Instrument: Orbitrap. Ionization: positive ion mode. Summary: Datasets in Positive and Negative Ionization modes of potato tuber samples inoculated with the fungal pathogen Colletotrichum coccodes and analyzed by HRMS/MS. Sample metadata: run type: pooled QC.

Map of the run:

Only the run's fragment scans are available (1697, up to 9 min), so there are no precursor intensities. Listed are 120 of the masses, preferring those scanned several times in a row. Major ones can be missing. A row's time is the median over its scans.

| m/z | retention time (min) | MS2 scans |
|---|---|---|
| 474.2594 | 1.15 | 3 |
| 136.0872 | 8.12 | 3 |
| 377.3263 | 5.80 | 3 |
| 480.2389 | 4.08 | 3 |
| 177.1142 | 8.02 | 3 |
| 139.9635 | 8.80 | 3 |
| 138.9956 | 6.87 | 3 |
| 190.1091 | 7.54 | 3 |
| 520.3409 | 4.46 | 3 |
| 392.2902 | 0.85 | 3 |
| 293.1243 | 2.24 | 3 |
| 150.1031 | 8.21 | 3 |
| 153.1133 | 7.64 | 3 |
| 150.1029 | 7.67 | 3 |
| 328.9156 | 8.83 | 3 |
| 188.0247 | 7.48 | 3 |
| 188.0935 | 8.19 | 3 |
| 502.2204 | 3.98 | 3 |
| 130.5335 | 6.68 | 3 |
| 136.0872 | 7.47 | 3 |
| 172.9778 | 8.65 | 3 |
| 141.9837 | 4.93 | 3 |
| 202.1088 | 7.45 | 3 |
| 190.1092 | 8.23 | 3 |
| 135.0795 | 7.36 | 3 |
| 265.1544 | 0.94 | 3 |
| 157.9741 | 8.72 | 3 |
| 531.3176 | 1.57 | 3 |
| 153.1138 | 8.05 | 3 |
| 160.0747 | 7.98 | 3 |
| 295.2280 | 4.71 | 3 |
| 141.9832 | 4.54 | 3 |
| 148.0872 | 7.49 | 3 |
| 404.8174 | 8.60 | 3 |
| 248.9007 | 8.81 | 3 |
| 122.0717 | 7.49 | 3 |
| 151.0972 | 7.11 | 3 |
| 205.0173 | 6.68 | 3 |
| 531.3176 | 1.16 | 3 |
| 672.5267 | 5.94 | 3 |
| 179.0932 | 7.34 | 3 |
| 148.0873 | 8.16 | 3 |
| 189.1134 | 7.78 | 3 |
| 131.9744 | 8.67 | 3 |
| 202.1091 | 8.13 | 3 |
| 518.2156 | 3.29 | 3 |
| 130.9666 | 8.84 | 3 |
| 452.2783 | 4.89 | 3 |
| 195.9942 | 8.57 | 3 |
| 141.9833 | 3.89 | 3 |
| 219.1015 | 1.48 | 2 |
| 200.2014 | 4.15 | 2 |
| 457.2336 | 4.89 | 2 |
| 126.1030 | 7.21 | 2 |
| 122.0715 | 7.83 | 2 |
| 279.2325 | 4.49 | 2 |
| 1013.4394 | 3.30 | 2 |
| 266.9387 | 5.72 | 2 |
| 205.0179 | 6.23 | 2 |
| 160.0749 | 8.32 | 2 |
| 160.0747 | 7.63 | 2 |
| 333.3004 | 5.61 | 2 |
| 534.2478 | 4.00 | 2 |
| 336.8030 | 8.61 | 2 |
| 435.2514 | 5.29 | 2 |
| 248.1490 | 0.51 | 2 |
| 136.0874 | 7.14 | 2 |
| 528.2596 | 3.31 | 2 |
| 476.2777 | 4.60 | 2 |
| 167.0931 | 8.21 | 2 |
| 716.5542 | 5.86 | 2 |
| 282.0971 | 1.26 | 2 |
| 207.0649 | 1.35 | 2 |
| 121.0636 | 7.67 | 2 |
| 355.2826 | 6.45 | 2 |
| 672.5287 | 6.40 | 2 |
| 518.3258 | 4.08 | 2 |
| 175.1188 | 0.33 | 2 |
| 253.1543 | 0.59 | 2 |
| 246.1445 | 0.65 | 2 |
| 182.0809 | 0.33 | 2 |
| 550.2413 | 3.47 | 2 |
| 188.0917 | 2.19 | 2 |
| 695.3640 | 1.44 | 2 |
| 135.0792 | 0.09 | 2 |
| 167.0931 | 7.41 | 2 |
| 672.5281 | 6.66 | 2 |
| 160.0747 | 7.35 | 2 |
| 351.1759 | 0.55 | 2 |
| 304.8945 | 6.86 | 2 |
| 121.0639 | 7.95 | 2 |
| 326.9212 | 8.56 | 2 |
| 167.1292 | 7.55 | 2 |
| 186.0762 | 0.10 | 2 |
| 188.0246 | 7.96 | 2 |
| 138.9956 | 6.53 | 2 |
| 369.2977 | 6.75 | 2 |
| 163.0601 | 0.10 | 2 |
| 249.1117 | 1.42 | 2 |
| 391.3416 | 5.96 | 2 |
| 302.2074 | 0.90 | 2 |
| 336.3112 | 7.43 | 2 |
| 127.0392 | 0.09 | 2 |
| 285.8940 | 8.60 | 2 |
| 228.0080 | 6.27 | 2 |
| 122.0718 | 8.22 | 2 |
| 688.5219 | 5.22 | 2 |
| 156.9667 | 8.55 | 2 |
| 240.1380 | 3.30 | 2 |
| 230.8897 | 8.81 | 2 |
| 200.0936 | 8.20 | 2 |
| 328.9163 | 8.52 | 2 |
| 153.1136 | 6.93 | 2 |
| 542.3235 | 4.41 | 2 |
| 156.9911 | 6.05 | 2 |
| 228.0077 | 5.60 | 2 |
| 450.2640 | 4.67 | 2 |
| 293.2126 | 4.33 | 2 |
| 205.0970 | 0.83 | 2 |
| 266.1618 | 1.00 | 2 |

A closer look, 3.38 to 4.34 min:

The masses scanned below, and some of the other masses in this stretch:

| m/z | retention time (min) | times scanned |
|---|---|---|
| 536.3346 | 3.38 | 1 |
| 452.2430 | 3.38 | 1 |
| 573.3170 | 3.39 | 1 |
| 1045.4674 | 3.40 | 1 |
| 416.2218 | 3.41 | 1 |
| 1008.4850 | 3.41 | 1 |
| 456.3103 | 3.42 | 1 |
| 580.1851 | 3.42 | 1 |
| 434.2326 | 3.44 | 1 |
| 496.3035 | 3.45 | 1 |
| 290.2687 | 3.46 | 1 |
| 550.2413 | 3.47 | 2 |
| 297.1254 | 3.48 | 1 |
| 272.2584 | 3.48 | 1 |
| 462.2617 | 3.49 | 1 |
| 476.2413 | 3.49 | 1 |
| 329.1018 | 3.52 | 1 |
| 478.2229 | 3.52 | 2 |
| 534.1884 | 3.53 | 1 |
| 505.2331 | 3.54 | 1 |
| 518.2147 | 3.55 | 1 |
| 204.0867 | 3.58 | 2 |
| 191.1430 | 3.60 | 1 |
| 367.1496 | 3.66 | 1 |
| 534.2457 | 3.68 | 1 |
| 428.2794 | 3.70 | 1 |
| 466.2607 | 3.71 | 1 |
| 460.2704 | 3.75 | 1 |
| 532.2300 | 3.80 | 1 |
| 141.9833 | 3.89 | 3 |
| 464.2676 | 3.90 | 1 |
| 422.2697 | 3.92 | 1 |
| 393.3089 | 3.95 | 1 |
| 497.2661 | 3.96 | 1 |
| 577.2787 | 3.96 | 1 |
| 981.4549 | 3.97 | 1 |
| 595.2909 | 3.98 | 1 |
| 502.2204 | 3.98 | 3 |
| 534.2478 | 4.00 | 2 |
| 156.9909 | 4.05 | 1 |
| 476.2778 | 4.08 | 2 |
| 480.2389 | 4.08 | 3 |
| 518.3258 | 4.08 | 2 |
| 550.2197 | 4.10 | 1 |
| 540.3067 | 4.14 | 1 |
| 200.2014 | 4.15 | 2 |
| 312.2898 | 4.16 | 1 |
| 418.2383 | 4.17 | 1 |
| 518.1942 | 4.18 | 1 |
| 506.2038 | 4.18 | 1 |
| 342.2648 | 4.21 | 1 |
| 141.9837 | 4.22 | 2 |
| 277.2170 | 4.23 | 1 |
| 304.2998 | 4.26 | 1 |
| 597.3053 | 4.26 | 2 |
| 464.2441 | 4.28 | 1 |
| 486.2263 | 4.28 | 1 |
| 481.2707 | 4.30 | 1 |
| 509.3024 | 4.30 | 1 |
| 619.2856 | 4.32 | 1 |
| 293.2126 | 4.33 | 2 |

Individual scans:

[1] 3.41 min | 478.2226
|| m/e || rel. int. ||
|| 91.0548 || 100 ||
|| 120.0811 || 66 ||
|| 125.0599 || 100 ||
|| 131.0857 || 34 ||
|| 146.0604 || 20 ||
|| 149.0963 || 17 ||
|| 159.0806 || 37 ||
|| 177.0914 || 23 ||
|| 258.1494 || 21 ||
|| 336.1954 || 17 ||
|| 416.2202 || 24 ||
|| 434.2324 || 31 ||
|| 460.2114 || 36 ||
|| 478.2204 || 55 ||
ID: Ion formula C28H32NO6+; adduct and structure open.
Peak assignments:
- 91.0548 = C7H7+
- 120.0811 = C8H10N+
- 125.0599 = C7H9O2+
- 131.0857 = C10H11+
- 146.0604 = C9H8NO+
- 149.0963 = C10H13O+
- 159.0806 = C11H11O+
- 177.0914 = C11H13O2+
- 258.1494 = C16H20NO2+
- 336.1954 = C22H26NO2+
- 434.2324 = C27H32NO4+
- 460.2114 = C28H30NO5+
- 478.2204 = precursor

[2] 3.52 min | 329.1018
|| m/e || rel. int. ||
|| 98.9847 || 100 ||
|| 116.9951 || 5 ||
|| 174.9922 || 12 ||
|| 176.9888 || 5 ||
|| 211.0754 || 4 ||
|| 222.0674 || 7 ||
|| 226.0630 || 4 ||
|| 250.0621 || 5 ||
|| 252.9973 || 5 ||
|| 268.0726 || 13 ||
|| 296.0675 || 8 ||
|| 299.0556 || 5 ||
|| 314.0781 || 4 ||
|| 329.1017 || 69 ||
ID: Ion C18H17O6+, likely [M+H]+ of C18H16O6; structure open. Some main peaks are unassigned, so the spectrum may be mixed.

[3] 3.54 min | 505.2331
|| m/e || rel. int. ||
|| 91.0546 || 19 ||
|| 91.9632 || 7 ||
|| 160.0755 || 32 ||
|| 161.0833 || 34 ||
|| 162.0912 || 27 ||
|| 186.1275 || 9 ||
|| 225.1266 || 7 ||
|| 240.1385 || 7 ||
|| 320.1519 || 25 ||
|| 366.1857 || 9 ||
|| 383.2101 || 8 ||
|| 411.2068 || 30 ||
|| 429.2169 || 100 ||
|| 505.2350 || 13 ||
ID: Tentative composition C29H33N2O6+.
Peak assignments:
- 91.0546 = C7H7+
- 160.0755 = C10H10NO+
- 161.0833 = C10H11NO+•
- 162.0912 = C10H12NO+
- 186.1275 = C13H16N+
- 225.1266 = C16H17O+
- 240.1385 = C16H18NO+
- 320.1519 = C20H20N2O2+•
- 366.1857 = C26H24NO+
- 411.2068 = C27H27N2O2+
- 429.2169 = C27H29N2O3+
- 505.2350 = precursor

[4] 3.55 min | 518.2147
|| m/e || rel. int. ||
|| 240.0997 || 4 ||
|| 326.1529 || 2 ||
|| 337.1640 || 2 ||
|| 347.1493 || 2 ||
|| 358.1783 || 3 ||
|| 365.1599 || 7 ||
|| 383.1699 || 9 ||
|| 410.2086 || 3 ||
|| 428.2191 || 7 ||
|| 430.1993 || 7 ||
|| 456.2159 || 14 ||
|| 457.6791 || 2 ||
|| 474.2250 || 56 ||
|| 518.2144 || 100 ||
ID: Ion C28H33NNaO7+, likely [M+Na]+ of C28H33NO7; structure open. Class: Cytochalasans.
Peak assignments:
- 240.0997 = C13H15NNaO2+
- 358.1783 = C22H25NNaO2+
- 365.1599 = C19H25O7+
- 383.1699 = C20H26NNaO5+•
- 410.2086 = C26H29NNaO2+
- 428.2191 = C26H31NNaO3+
- 430.1993 = C25H29NNaO4+
- 456.2159 = C27H31NNaO4+
- 474.2250 = C27H33NNaO5+
- 518.2144 = precursor

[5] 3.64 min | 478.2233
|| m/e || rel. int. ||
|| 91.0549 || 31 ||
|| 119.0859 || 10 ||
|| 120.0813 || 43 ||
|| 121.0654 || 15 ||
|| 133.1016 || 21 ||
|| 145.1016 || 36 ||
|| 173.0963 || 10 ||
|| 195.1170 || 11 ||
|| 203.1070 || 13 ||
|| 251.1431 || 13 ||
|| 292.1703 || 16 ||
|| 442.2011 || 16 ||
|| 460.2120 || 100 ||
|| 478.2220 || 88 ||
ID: Ion formula C28H32NO6+; adduct and structure open.
Peak assignments:
- 91.0549 = C7H7+
- 119.0859 = C9H11+
- 120.0813 = C8H10N+
- 121.0654 = C8H9O+
- 133.1016 = C10H13+
- 145.1016 = C11H13+
- 173.0963 = C12H13O+
- 195.1170 = C15H15+
- 203.1070 = C13H15O2+
- 251.1431 = C18H19O+
- 292.1703 = C20H22NO+
- 442.2011 = C28H28NO4+
- 460.2120 = C28H30NO5+
- 478.2220 = precursor

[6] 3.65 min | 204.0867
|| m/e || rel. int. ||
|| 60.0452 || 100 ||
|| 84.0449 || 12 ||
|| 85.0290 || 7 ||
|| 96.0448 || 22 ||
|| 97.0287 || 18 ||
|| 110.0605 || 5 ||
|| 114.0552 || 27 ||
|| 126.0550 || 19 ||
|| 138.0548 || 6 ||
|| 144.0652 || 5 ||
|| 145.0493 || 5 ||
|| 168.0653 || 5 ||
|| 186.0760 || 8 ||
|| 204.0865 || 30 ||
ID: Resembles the [M+H-H2O]+ spectrum of Glucosamine (NC1C(O)OC(CO)C(O)C1O, m/z 162.0761); the precursor differs by +C2H2O. That gives C8H14NO5+. The scaffold is a hypothesis.
Peak assignments:
- 60.0452 = C2H6NO+
- 84.0449 = C4H6NO+
- 85.0290 = C4H5O2+
- 96.0448 = C5H6NO+
- 97.0287 = C5H5O2+
- 110.0605 = C6H8NO+
- 114.0552 = C5H8NO2+
- 126.0550 = C6H8NO2+
- 138.0548 = C7H8NO2+
- 144.0652 = C6H10NO3+
- 145.0493 = C6H9O4+
- 168.0653 = C8H10NO3+
- 186.0760 = C8H12NO4+
- 204.0865 = precursor

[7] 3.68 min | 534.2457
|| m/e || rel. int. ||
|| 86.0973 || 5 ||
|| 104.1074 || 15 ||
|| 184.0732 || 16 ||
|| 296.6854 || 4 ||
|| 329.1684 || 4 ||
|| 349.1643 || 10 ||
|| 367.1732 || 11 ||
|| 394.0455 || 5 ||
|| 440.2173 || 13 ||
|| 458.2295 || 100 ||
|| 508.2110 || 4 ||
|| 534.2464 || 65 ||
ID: Ion formula C29H37NNaO7+; adduct and structure open. This ion alone may not settle the call.
Peak assignments:
- 86.0973 = C5H12N+
- 104.1074 = C5H14NO+
- 367.1732 = C17H28NaO7+
- 440.2173 = C24H33NaO6+•
- 458.2295 = C27H33NNaO4+
- 534.2464 = precursor

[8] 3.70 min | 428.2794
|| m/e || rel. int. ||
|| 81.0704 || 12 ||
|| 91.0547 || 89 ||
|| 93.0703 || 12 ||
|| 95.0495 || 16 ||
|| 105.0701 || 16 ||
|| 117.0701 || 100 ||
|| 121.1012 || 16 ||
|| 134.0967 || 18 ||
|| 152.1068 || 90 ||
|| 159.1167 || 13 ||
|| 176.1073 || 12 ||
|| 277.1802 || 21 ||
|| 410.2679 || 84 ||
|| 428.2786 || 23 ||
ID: Ion formula C26H38NO4+; adduct and structure open.
Peak assignments:
- 81.0704 = C6H9+
- 91.0547 = C7H7+
- 93.0703 = C7H9+
- 95.0495 = C6H7O+
- 105.0701 = C8H9+
- 117.0701 = C9H9+
- 121.1012 = C9H13+
- 134.0967 = C9H12N+
- 152.1068 = C9H14NO+
- 159.1167 = C12H15+
- 176.1073 = C11H14NO+
- 277.1802 = C17H25O3+
- 410.2679 = C26H36NO3+
- 428.2786 = precursor

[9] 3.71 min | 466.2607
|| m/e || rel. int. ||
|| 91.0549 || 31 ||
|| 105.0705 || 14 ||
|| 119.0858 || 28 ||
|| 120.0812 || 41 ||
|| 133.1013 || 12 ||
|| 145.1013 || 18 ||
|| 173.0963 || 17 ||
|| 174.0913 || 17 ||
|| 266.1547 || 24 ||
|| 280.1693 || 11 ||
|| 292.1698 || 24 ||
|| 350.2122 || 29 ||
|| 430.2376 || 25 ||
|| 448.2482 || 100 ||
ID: Ion formula C28H36NO5+; adduct and structure open.
Peak assignments:
- 91.0549 = C7H7+
- 105.0705 = C8H9+
- 119.0858 = C9H11+
- 120.0812 = C8H10N+
- 133.1013 = C10H13+
- 145.1013 = C11H13+
- 173.0963 = C12H13O+
- 174.0913 = C11H12NO+
- 266.1547 = C18H20NO+
- 280.1693 = C19H22NO+
- 292.1698 = C20H22NO+
- 350.2122 = C23H28NO2+
- 430.2376 = C28H32NO3+
- 448.2482 = C28H34NO4+

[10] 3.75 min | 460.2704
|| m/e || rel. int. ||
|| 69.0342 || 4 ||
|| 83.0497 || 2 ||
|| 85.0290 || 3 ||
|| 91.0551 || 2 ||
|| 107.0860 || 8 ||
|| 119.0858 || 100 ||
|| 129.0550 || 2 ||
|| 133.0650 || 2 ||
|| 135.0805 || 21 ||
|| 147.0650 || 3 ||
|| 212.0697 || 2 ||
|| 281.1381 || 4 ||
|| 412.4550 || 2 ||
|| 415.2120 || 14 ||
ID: Losses from the precursor: C2H7N to 415.2120. Low-mass fragments fit 119.0858 C9H11+, 107.0860 C8H11+. Candidate ion formulas, none certain: C26H38NO6+ 0.47. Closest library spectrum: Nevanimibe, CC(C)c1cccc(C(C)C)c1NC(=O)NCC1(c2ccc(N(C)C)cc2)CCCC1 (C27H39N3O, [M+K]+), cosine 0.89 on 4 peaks; too weak to name it.

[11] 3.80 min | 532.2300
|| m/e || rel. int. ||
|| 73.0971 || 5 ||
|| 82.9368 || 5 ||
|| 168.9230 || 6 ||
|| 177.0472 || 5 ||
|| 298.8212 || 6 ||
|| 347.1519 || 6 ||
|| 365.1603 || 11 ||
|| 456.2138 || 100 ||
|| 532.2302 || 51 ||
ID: Tentative composition C29H35NNaO7+.
Peak assignments:
- 365.1603 = C19H25O7+
- 456.2138 = C27H31NNaO4+
- 532.2302 = precursor

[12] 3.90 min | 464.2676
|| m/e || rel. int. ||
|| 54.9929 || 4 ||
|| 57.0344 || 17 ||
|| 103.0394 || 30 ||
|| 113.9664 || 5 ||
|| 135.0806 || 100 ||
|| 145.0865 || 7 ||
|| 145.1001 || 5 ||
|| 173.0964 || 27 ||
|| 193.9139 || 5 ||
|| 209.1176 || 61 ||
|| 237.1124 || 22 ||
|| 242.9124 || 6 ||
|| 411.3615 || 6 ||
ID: Low-mass fragments fit 145.0865 C7H13O3+, 135.0806 C9H11O+, 103.0394 C4H7O3+. Candidate ion formulas, none certain: C22H42NO7S+ 0.31; C22H44NO5P2+ 0.12. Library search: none.

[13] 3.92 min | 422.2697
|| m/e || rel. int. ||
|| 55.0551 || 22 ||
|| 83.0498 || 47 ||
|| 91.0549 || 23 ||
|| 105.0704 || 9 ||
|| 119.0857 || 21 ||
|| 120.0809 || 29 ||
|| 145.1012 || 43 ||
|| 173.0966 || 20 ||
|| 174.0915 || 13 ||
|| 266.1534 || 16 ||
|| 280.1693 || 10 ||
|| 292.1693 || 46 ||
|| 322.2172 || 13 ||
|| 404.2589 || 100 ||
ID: Ion formula C27H36NO3+; adduct and structure open.
Peak assignments:
- 55.0551 = C4H7+
- 83.0498 = C5H7O+
- 91.0549 = C7H7+
- 105.0704 = C8H9+
- 119.0857 = C9H11+
- 120.0809 = C8H10N+
- 145.1012 = C11H13+
- 173.0966 = C12H13O+
- 174.0915 = C11H12NO+
- 266.1534 = C18H20NO+
- 280.1693 = C19H22NO+
- 292.1693 = C20H22NO+
- 322.2172 = C22H28NO+
- 404.2589 = C27H34NO2+

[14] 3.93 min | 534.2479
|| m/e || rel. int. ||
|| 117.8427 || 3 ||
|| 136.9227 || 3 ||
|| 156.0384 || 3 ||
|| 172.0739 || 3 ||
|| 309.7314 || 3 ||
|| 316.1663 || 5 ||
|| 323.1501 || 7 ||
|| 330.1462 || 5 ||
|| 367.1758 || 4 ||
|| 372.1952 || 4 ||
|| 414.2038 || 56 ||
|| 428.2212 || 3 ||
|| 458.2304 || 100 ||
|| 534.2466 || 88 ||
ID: Ion C29H37NNaO7+, likely [M+Na]+ of C29H37NO7; structure open.
Peak assignments:
- 316.1663 = C20H23NNaO+
- 323.1501 = C17H23O6+
- 330.1462 = C20H21NNaO2+
- 367.1758 = C19H27O7+
- 414.2038 = C25H29NNaO3+
- 458.2304 = C27H33NNaO4+
- 534.2466 = precursor

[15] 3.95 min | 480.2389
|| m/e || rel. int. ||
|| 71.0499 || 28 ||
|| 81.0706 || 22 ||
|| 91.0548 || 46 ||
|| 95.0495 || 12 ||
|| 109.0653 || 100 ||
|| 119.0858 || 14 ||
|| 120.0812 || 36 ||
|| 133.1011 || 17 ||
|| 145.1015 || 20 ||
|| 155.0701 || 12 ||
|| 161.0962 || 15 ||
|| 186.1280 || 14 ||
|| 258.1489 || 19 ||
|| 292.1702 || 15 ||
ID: Ion formula C28H34NO6+; adduct and structure open.
Peak assignments:
- 71.0499 = C4H7O+
- 81.0706 = C6H9+
- 91.0548 = C7H7+
- 95.0495 = C6H7O+
- 109.0653 = C7H9O+
- 119.0858 = C9H11+
- 120.0812 = C8H10N+
- 133.1011 = C10H13+
- 145.1015 = C11H13+
- 155.0701 = C8H11O3+
- 161.0962 = C11H13O+
- 186.1280 = C13H16N+
- 258.1489 = C16H20NO2+
- 292.1702 = C20H22NO+
Ranked candidates:
- CC1CC=CC2C3OC3(C)C(C)C3C(Cc4ccccc4)NC(=O)C23OC(=O)OCCC(C)(O)C1=O as [M+H-H2O]+: 0.10
- CC1C=COC(=O)OC23C(O)=NC(Cc4ccccc4)C2C(C)C2(C)OC2C3C=CCC(C)C1=O as [M+H]+: 0.07
- something else: 0.83

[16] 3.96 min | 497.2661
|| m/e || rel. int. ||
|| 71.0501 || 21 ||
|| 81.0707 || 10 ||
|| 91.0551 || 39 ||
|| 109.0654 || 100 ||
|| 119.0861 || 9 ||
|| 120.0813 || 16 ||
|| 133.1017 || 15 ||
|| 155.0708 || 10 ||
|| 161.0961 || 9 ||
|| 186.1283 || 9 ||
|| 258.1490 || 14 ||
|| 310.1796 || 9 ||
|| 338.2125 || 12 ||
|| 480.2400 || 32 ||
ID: Ion C28H37N2O6+, likely [M+NH4]+ of C28H33NO6; structure open.
Peak assignments:
- 71.0501 = C4H7O+
- 81.0707 = C6H9+
- 91.0551 = C7H7+
- 109.0654 = C7H9O+
- 119.0861 = C9H11+
- 120.0813 = C8H10N+
- 133.1017 = C10H13+
- 155.0708 = C8H11O3+
- 161.0961 = C11H13O+
- 186.1283 = C13H16N+
- 258.1490 = C16H20NO2+
- 310.1796 = C20H24NO2+
- 338.2125 = C22H28NO2+
- 480.2400 = C28H34NO6+
Ranked candidates for C28H33NO6 [M+NH4]+:
- CC1C=COC(=O)OC23C(O)=NC(Cc4ccccc4)C2C(C)C2(C)OC2C3C=CCC(C)C1=O: 0.28
- something else: 0.72

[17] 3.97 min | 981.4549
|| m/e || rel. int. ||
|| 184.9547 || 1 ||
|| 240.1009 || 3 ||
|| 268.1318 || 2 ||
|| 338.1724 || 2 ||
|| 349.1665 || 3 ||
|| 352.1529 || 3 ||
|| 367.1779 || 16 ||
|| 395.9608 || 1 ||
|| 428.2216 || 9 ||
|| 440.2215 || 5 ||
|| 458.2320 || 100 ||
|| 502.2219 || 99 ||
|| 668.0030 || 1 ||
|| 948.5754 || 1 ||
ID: Elutes with scan 16, and the two masses fit one molecule, C28H33NO6, as [M+NH4]+ there and [2M+Na]+ here. That would make the ion C56H66N2NaO12+.
Peak assignments:
- 367.1779 = C23H24N2NaO+

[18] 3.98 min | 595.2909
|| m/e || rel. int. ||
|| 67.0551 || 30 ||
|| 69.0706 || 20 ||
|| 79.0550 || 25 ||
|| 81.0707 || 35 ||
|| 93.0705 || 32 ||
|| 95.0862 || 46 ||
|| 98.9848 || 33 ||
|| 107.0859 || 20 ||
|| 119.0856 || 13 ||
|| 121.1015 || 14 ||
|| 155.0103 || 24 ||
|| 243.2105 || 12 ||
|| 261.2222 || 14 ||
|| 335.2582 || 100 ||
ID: A weak lead: LPI 18:3, C27H47O12P, [M+H]+.
Peak assignments:
- 67.0551 = C5H7+
- 69.0706 = C5H9+
- 79.0550 = C6H7+
- 81.0707 = C6H9+
- 93.0705 = C7H9+
- 95.0862 = C7H11+
- 98.9848 = H4O4P+
- 107.0859 = C8H11+
- 119.0856 = C9H11+
- 121.1015 = C9H13+
- 155.0103 = C3H8O5P+
- 243.2105 = C18H27+
- 261.2222 = C18H29O+
- 335.2582 = C21H35O3+

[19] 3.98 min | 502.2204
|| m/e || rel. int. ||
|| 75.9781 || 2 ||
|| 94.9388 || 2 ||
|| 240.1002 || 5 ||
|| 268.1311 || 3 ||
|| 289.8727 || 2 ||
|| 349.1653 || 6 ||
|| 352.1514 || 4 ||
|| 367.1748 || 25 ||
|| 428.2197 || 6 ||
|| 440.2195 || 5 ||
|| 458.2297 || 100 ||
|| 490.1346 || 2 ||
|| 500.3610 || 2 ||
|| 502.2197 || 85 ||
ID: Appears at about the same time as scan 16, and the two masses fit one molecule, C28H33NO6, as [M+NH4]+ there and [M+Na]+ here. So this ion is probably C28H33NNaO6+.
Peak assignments:
- 240.1002 = C13H15NNaO2+
- 268.1311 = C15H19NNaO2+
- 349.1653 = C19H25O6+
- 367.1748 = C20H26NNaO4+•
- 428.2197 = C26H31NNaO3+
- 440.2195 = C27H31NNaO3+
- 458.2297 = C27H33NNaO4+
- 502.2197 = precursor

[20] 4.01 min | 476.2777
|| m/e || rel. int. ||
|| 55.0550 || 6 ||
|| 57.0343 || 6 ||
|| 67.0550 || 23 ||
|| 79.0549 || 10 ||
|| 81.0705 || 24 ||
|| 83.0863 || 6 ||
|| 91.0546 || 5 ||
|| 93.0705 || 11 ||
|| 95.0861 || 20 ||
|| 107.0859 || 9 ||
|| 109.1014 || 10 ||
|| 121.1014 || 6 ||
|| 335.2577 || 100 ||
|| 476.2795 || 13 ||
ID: [M+H]+ of LPE 18:3, C23H42NO7P (rule-based lipid annotation).
Peak assignments:
- 55.0550 = C4H7+
- 57.0343 = C3H5O+
- 67.0550 = C5H7+
- 79.0549 = C6H7+
- 81.0705 = C6H9+
- 83.0863 = C6H11+
- 91.0546 = C7H7+
- 93.0705 = C7H9+
- 95.0861 = C7H11+
- 107.0859 = C8H11+
- 109.1014 = C8H13+
- 121.1014 = C9H13+
- 335.2577 = C21H35O3+
- 476.2795 = precursor

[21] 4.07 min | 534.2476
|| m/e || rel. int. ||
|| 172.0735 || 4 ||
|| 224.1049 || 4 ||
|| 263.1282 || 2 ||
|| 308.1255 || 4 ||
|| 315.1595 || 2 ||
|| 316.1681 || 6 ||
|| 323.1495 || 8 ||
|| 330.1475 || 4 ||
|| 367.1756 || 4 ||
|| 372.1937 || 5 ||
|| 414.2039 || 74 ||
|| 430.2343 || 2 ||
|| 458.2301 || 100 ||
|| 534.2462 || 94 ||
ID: Ion C29H37NNaO7+, likely [M+Na]+ of C29H37NO7; structure open.
Peak assignments:
- 172.0735 = C9H11NNaO+
- 224.1049 = C13H15NNaO+
- 316.1681 = C20H23NNaO+
- 323.1495 = C17H23O6+
- 372.1937 = C23H27NNaO2+
- 414.2039 = C25H29NNaO3+
- 458.2301 = C27H33NNaO4+
- 534.2462 = precursor

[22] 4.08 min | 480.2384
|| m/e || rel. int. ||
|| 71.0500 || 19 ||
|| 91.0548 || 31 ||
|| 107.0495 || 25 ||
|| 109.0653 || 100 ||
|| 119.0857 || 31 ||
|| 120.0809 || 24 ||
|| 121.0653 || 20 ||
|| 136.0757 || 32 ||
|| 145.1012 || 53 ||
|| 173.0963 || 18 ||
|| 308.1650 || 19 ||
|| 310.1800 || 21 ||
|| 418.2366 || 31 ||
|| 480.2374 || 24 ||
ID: Ion formula C28H34NO6+; adduct and structure open.
Peak assignments:
- 71.0500 = C4H7O+
- 91.0548 = C7H7+
- 107.0495 = C7H7O+
- 109.0653 = C7H9O+
- 119.0857 = C9H11+
- 120.0809 = C8H10N+
- 121.0653 = C8H9O+
- 136.0757 = C8H10NO+
- 145.1012 = C11H13+
- 173.0963 = C12H13O+
- 308.1650 = C20H22NO2+
- 310.1800 = C20H24NO2+
- 418.2366 = C27H32NO3+
- 480.2374 = precursor

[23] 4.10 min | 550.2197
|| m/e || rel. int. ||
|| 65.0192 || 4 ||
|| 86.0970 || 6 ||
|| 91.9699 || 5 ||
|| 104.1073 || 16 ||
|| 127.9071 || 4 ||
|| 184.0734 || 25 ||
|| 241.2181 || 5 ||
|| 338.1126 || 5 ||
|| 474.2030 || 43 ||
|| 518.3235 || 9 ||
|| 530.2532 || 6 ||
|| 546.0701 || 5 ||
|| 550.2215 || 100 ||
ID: Low-mass fragments fit 104.1073 C5H14NO+, 86.0970 C5H12N+. No formula scored well. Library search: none.

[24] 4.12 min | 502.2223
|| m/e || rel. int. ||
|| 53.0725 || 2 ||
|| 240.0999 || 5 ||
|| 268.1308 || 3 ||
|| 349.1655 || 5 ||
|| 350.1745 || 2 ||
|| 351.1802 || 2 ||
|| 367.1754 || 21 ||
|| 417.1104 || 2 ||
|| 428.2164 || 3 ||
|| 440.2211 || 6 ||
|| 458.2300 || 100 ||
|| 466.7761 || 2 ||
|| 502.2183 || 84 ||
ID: Elutes with scan 16, and together they fit one molecule, C28H33NO6, as [M+NH4]+ there and [M+Na]+ here. So this ion is probably C28H33NNaO6+.
Peak assignments:
- 240.0999 = C13H15NNaO2+
- 268.1308 = C15H19NNaO2+
- 349.1655 = C19H25O6+
- 367.1754 = C20H26NNaO4+•
- 440.2211 = C27H31NNaO3+
- 458.2300 = C27H33NNaO4+
- 502.2183 = precursor

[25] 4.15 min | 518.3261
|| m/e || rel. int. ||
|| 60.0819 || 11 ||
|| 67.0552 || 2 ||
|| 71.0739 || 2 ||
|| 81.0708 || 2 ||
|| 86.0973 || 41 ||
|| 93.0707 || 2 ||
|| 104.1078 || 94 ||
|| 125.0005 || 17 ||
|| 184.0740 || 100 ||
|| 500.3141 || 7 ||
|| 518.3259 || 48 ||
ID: Level 3: LPC 18:3 | C26H48NO7P | [M+H]+.
Peak assignments:
- 86.0973 = C5H12N+
- 104.1078 = C5H14NO+
- 125.0005 = C2H6O4P+
- 184.0740 = C5H15NO4P+
- 500.3141 = C26H47NO6P+
- 518.3259 = precursor

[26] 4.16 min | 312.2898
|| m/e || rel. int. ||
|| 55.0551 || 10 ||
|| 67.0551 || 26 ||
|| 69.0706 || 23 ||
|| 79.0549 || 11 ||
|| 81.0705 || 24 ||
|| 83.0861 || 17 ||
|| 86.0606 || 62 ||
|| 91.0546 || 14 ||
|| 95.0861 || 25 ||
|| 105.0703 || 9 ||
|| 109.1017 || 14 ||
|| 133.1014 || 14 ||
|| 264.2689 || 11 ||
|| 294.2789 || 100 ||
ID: A weak lead: SPB 19:2;O2, C19H37NO2, [M+H]+.
Peak assignments:
- 55.0551 = C4H7+
- 67.0551 = C5H7+
- 69.0706 = C5H9+
- 79.0549 = C6H7+
- 81.0705 = C6H9+
- 83.0861 = C6H11+
- 86.0606 = C4H8NO+
- 91.0546 = C7H7+
- 95.0861 = C7H11+
- 105.0703 = C8H9+
- 109.1017 = C8H13+
- 133.1014 = C10H13+
- 264.2689 = C18H34N+
- 294.2789 = C19H36NO+

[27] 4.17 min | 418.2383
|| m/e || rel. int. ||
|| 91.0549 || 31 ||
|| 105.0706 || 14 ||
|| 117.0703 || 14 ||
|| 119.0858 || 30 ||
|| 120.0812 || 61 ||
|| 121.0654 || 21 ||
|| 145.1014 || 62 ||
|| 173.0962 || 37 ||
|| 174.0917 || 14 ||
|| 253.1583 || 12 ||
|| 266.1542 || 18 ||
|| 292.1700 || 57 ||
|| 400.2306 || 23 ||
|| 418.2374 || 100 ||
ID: Ion formula C27H32NO3+; adduct and structure open.
Peak assignments:
- 91.0549 = C7H7+
- 105.0706 = C8H9+
- 117.0703 = C9H9+
- 119.0858 = C9H11+
- 120.0812 = C8H10N+
- 121.0654 = C8H9O+
- 145.1014 = C11H13+
- 173.0962 = C12H13O+
- 174.0917 = C11H12NO+
- 253.1583 = C18H21O+
- 266.1542 = C18H20NO+
- 292.1700 = C20H22NO+
- 418.2374 = precursor

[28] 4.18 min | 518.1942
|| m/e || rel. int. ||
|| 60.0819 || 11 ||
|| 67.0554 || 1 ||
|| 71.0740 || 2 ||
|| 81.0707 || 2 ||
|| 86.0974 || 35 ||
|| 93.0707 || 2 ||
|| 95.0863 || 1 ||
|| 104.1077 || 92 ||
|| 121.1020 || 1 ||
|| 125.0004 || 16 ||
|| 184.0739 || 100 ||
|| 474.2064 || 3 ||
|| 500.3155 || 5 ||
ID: Low-mass fragments fit 104.1077 C5H14NO+, 86.0974 C5H12N+. Candidate ion formulas, none certain: C26H33NO8P+ 0.24. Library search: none.

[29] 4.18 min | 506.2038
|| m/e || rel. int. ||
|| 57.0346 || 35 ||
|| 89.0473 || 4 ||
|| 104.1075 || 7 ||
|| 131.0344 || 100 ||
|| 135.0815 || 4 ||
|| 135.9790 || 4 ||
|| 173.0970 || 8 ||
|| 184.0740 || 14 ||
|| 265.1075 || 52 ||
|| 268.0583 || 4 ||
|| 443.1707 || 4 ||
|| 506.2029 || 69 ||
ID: Ion C25H32NO10+, likely [M+NH4]+ of C25H28O10; structure open.
Peak assignments:
- 131.0344 = C5H7O4+
- 173.0970 = C12H13O+
- 265.1075 = C14H17O5+
- 443.1707 = C24H27O8+
- 506.2029 = precursor
Ranked candidates for C25H28O10 [M+NH4]+:
- CC(C)(c1ccc(OCC(COC=O)OC=O)cc1)c1ccc(OCC(COC=O)OC=O)cc1 (in silico): 0.21
- something else: 0.79

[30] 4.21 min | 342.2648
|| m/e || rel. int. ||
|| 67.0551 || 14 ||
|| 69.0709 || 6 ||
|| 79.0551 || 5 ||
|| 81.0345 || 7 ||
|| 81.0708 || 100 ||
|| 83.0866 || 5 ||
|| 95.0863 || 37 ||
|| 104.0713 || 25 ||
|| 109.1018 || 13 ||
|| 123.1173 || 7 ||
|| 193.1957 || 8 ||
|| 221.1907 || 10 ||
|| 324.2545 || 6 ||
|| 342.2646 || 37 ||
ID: Ion formula C19H36NO4+; adduct and structure open.
Peak assignments:
- 67.0551 = C5H7+
- 69.0709 = C5H9+
- 79.0551 = C6H7+
- 81.0345 = C5H5O+
- 81.0708 = C6H9+
- 83.0866 = C6H11+
- 95.0863 = C7H11+
- 104.0713 = C4H10NO2+
- 109.1018 = C8H13+
- 123.1173 = C9H15+
- 193.1957 = C14H25+
- 221.1907 = C15H25O+
- 324.2545 = C19H34NO3+
- 342.2646 = precursor

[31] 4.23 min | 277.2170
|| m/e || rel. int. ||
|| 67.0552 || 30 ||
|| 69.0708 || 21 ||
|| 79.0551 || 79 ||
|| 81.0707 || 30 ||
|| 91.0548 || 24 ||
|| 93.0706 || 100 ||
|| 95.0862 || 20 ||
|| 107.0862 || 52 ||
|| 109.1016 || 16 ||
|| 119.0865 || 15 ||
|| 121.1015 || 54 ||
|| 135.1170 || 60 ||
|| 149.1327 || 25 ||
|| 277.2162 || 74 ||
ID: Lipid FA 18:3;O (C18H30O3, [M+H-H2O]+), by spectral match.
Peak assignments:
- 67.0552 = C5H7+
- 69.0708 = C5H9+
- 79.0551 = C6H7+
- 81.0707 = C6H9+
- 91.0548 = C7H7+
- 93.0706 = C7H9+
- 95.0862 = C7H11+
- 107.0862 = C8H11+
- 109.1016 = C8H13+
- 119.0865 = C9H11+
- 121.1015 = C9H13+
- 135.1170 = C10H15+
- 149.1327 = C11H17+
- 277.2162 = precursor

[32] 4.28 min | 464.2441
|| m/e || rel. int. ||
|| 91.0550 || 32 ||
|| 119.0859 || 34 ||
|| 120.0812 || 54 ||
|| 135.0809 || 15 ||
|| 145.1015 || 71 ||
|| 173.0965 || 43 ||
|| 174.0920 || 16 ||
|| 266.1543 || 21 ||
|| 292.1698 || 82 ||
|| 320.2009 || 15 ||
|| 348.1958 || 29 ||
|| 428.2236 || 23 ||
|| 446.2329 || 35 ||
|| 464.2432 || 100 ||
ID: Ion formula C28H34NO5+; adduct and structure open.
Peak assignments:
- 91.0550 = C7H7+
- 119.0859 = C9H11+
- 120.0812 = C8H10N+
- 135.0809 = C9H11O+
- 145.1015 = C11H13+
- 173.0965 = C12H13O+
- 174.0920 = C11H12NO+
- 266.1543 = C18H20NO+
- 292.1698 = C20H22NO+
- 320.2009 = C22H26NO+
- 348.1958 = C23H26NO2+
- 428.2236 = C28H30NO3+
- 446.2329 = C28H32NO4+
- 464.2432 = precursor
Ranked candidates for C28H33NO5 [M+H]+:
- cytochalasin Z16, CC1=CC2C=CCC(C)C(=O)C(C)C=COC(=O)OC23C(=O)NC(Cc2ccccc2)C3C1C: 0.04
- CC1=CCC(=O)OC23C(=O)NC(Cc4ccccc4)C2C(C)C(C)=CC3C=CCC(C)(O)C1=O (in silico): 0.03
- CC1=CC2C=CCC(C)C(=O)C(C)(O)C=CC(=O)OC23C(=O)NC(Cc2ccccc2)C3C1C (in silico): 0.03
- something else: 0.90

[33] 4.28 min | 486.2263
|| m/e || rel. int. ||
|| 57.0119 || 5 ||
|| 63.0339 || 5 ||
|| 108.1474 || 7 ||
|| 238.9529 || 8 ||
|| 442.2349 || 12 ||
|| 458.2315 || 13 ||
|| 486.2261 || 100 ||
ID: Ion formula C28H33NNaO5+; adduct and structure open. This ion alone may not settle the call.

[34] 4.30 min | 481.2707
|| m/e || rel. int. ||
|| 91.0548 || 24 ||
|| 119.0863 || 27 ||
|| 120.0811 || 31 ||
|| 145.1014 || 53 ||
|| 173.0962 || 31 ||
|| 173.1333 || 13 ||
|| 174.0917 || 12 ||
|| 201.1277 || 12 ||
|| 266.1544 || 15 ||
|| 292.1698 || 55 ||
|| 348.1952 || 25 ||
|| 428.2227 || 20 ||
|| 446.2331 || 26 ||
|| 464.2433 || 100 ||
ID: Ion C28H37N2O5+, likely [M+NH4]+ of C28H33NO5; structure open.
Peak assignments:
- 91.0548 = C7H7+
- 119.0863 = C9H11+
- 120.0811 = C8H10N+
- 145.1014 = C11H13+
- 173.0962 = C12H13O+
- 173.1333 = C13H17+
- 174.0917 = C11H12NO+
- 201.1277 = C14H17O+
- 266.1544 = C18H20NO+
- 292.1698 = C20H22NO+
- 348.1952 = C23H26NO2+
- 428.2227 = C28H30NO3+
- 446.2331 = C28H32NO4+
- 464.2433 = C28H34NO5+
Ranked candidates for C28H33NO5 [M+NH4]+:
- Arthriniumnin B, CC1=CC2C=CCC(C)C(=O)C3(C)OC3CC(=O)OC23C(=O)NC(Cc2ccccc2)C3C1C: 0.06
- Arundisin F, CC1=CCOC(=O)OC23C(=O)NC(Cc4ccccc4)C2C(C)C(C)=CC3C=CCC(C)C1=O: 0.06
- CC1=CC2C=CCC(C)C(=O)C(C)(O)C=CC(=O)OC23C(=O)NC(Cc2ccccc2)C3C1C (in silico): 0.03
- something else: 0.85

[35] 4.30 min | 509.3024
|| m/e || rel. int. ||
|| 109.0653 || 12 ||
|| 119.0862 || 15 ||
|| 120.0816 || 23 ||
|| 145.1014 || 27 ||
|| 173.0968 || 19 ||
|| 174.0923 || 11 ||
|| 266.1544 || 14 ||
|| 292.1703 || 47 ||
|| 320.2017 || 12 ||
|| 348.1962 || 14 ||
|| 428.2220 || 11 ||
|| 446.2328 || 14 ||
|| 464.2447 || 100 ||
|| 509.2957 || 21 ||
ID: Losses from the precursor: C2H7N to 464.2447. Low-mass fragments fit 145.1014 C11H13+, 120.0816 C8H10N+, 119.0862 C9H11+, 109.0653 C7H9O+. No formula scored well. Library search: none.

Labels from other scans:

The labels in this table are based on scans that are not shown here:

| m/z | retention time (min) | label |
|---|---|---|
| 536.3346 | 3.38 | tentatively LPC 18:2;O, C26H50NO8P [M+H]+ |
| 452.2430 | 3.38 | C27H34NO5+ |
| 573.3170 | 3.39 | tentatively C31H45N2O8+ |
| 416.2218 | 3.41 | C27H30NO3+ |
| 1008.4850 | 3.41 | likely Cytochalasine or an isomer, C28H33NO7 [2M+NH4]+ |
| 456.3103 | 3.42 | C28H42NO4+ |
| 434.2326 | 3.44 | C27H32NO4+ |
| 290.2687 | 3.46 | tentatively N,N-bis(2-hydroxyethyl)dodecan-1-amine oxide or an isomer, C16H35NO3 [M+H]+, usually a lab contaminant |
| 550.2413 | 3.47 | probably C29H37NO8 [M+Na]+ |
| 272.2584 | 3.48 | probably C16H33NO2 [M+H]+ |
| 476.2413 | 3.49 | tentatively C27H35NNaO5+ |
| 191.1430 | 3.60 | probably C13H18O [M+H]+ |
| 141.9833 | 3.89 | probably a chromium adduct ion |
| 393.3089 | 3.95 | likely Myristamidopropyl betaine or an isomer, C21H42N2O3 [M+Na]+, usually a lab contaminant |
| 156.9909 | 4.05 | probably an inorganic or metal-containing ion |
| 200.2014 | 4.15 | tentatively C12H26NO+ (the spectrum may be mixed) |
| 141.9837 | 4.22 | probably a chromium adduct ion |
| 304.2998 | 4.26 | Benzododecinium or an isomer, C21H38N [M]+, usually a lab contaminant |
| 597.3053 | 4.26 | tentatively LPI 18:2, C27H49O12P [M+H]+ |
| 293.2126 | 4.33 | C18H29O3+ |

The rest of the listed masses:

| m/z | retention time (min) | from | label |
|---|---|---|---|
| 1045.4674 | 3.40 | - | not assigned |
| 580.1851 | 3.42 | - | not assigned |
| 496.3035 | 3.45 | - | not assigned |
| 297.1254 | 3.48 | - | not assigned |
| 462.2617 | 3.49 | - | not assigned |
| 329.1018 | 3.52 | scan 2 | probably C18H16O6 [M+H]+ (the spectrum may be mixed) |
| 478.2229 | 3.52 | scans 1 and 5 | C28H32NO6+ |
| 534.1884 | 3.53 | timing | probably [M+K]+ of the molecule that gives 518.2147 (C28H33NO7) |
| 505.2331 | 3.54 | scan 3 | tentatively C29H33N2O6+ |
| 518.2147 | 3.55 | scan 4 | probably C28H33NO7 [M+Na]+ |
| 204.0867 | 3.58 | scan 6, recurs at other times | C8H14NO5+ (perhaps background, or a peak's tail) |
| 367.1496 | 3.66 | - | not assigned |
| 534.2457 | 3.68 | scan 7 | probably C29H37NNaO7+ |
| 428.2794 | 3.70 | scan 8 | C26H38NO4+ |
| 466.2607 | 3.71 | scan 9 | C28H36NO5+ |
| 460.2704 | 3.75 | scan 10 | not assigned |
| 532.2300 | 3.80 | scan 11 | tentatively C29H35NNaO7+ |
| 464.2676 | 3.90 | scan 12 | not assigned |
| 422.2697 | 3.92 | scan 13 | C27H36NO3+ |
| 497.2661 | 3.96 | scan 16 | probably C28H33NO6 [M+NH4]+ |
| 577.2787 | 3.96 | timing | probably [M+H-H2O]+ of the molecule that gives 595.2909 (tentatively LPI 18:3) |
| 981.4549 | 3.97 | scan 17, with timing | probably [2M+Na]+ of the molecule that gives 497.2661 (C28H33NO6) |
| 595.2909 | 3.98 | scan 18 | tentatively LPI 18:3, C27H47O12P [M+H]+ |
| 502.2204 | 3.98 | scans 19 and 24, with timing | probably [M+Na]+ of the molecule that gives 497.2661 (C28H33NO6) |
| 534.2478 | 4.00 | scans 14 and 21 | probably C29H37NO7 [M+Na]+ |
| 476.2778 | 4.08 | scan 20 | LPE 18:3, C23H42NO7P [M+H]+ |
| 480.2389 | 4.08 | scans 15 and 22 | C28H34NO6+ |
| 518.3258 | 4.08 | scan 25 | LPC 18:3, C26H48NO7P [M+H]+ |
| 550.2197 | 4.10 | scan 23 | not assigned |
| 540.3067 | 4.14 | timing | probably [M+Na]+ of the molecule that gives 518.3258 (LPC 18:3) |
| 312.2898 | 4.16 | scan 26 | tentatively SPB 19:2;O2, C19H37NO2 [M+H]+ |
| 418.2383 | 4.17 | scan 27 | C27H32NO3+ |
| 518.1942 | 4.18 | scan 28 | not assigned |
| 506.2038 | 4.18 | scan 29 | probably C25H28O10 [M+NH4]+ |
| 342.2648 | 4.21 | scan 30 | C19H36NO4+ |
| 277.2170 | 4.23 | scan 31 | putatively FA 18:3;O, C18H30O3 [M+H-H2O]+ |
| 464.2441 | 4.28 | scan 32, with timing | probably [M+H]+ of the molecule that gives 481.2707 (C28H33NO5) |
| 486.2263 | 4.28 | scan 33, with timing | probably [M+Na]+ of the molecule that gives 481.2707 (C28H33NO5) |
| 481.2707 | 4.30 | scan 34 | probably C28H33NO5 [M+NH4]+ |
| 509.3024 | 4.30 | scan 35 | not assigned |
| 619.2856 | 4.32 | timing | probably [M+Na]+ of the molecule that gives 597.3053 (tentatively LPI 18:2) |

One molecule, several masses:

- At 3.55 min, 2 masses probably come from one molecule, C28H33NO7: 518.2147 [M+Na]+ and 534.1884 [M+K]+.
- At 3.96 min, 3 masses probably come from one molecule, C28H33NO6: 497.2661 [M+NH4]+, 502.2204 [M+Na]+ and 981.4549 [2M+Na]+.
- At 3.98 min, 2 masses probably come from one molecule, tentatively LPI 18:3 (C27H47O12P): 595.2909 [M+H]+ and 577.2787 [M+H-H2O]+.
- At 4.08 min, 2 masses probably come from one molecule, LPC 18:3 (C26H48NO7P): 518.3258 [M+H]+ and 540.3067 [M+Na]+.
- At 4.26 min, 2 masses probably come from one molecule, tentatively LPI 18:2 (C27H49O12P): 597.3053 [M+H]+ and 619.2856 [M+Na]+.
- At 4.30 min, 3 masses probably come from one molecule, C28H33NO5: 481.2707 [M+NH4]+, 464.2441 [M+H]+ and 486.2263 [M+Na]+.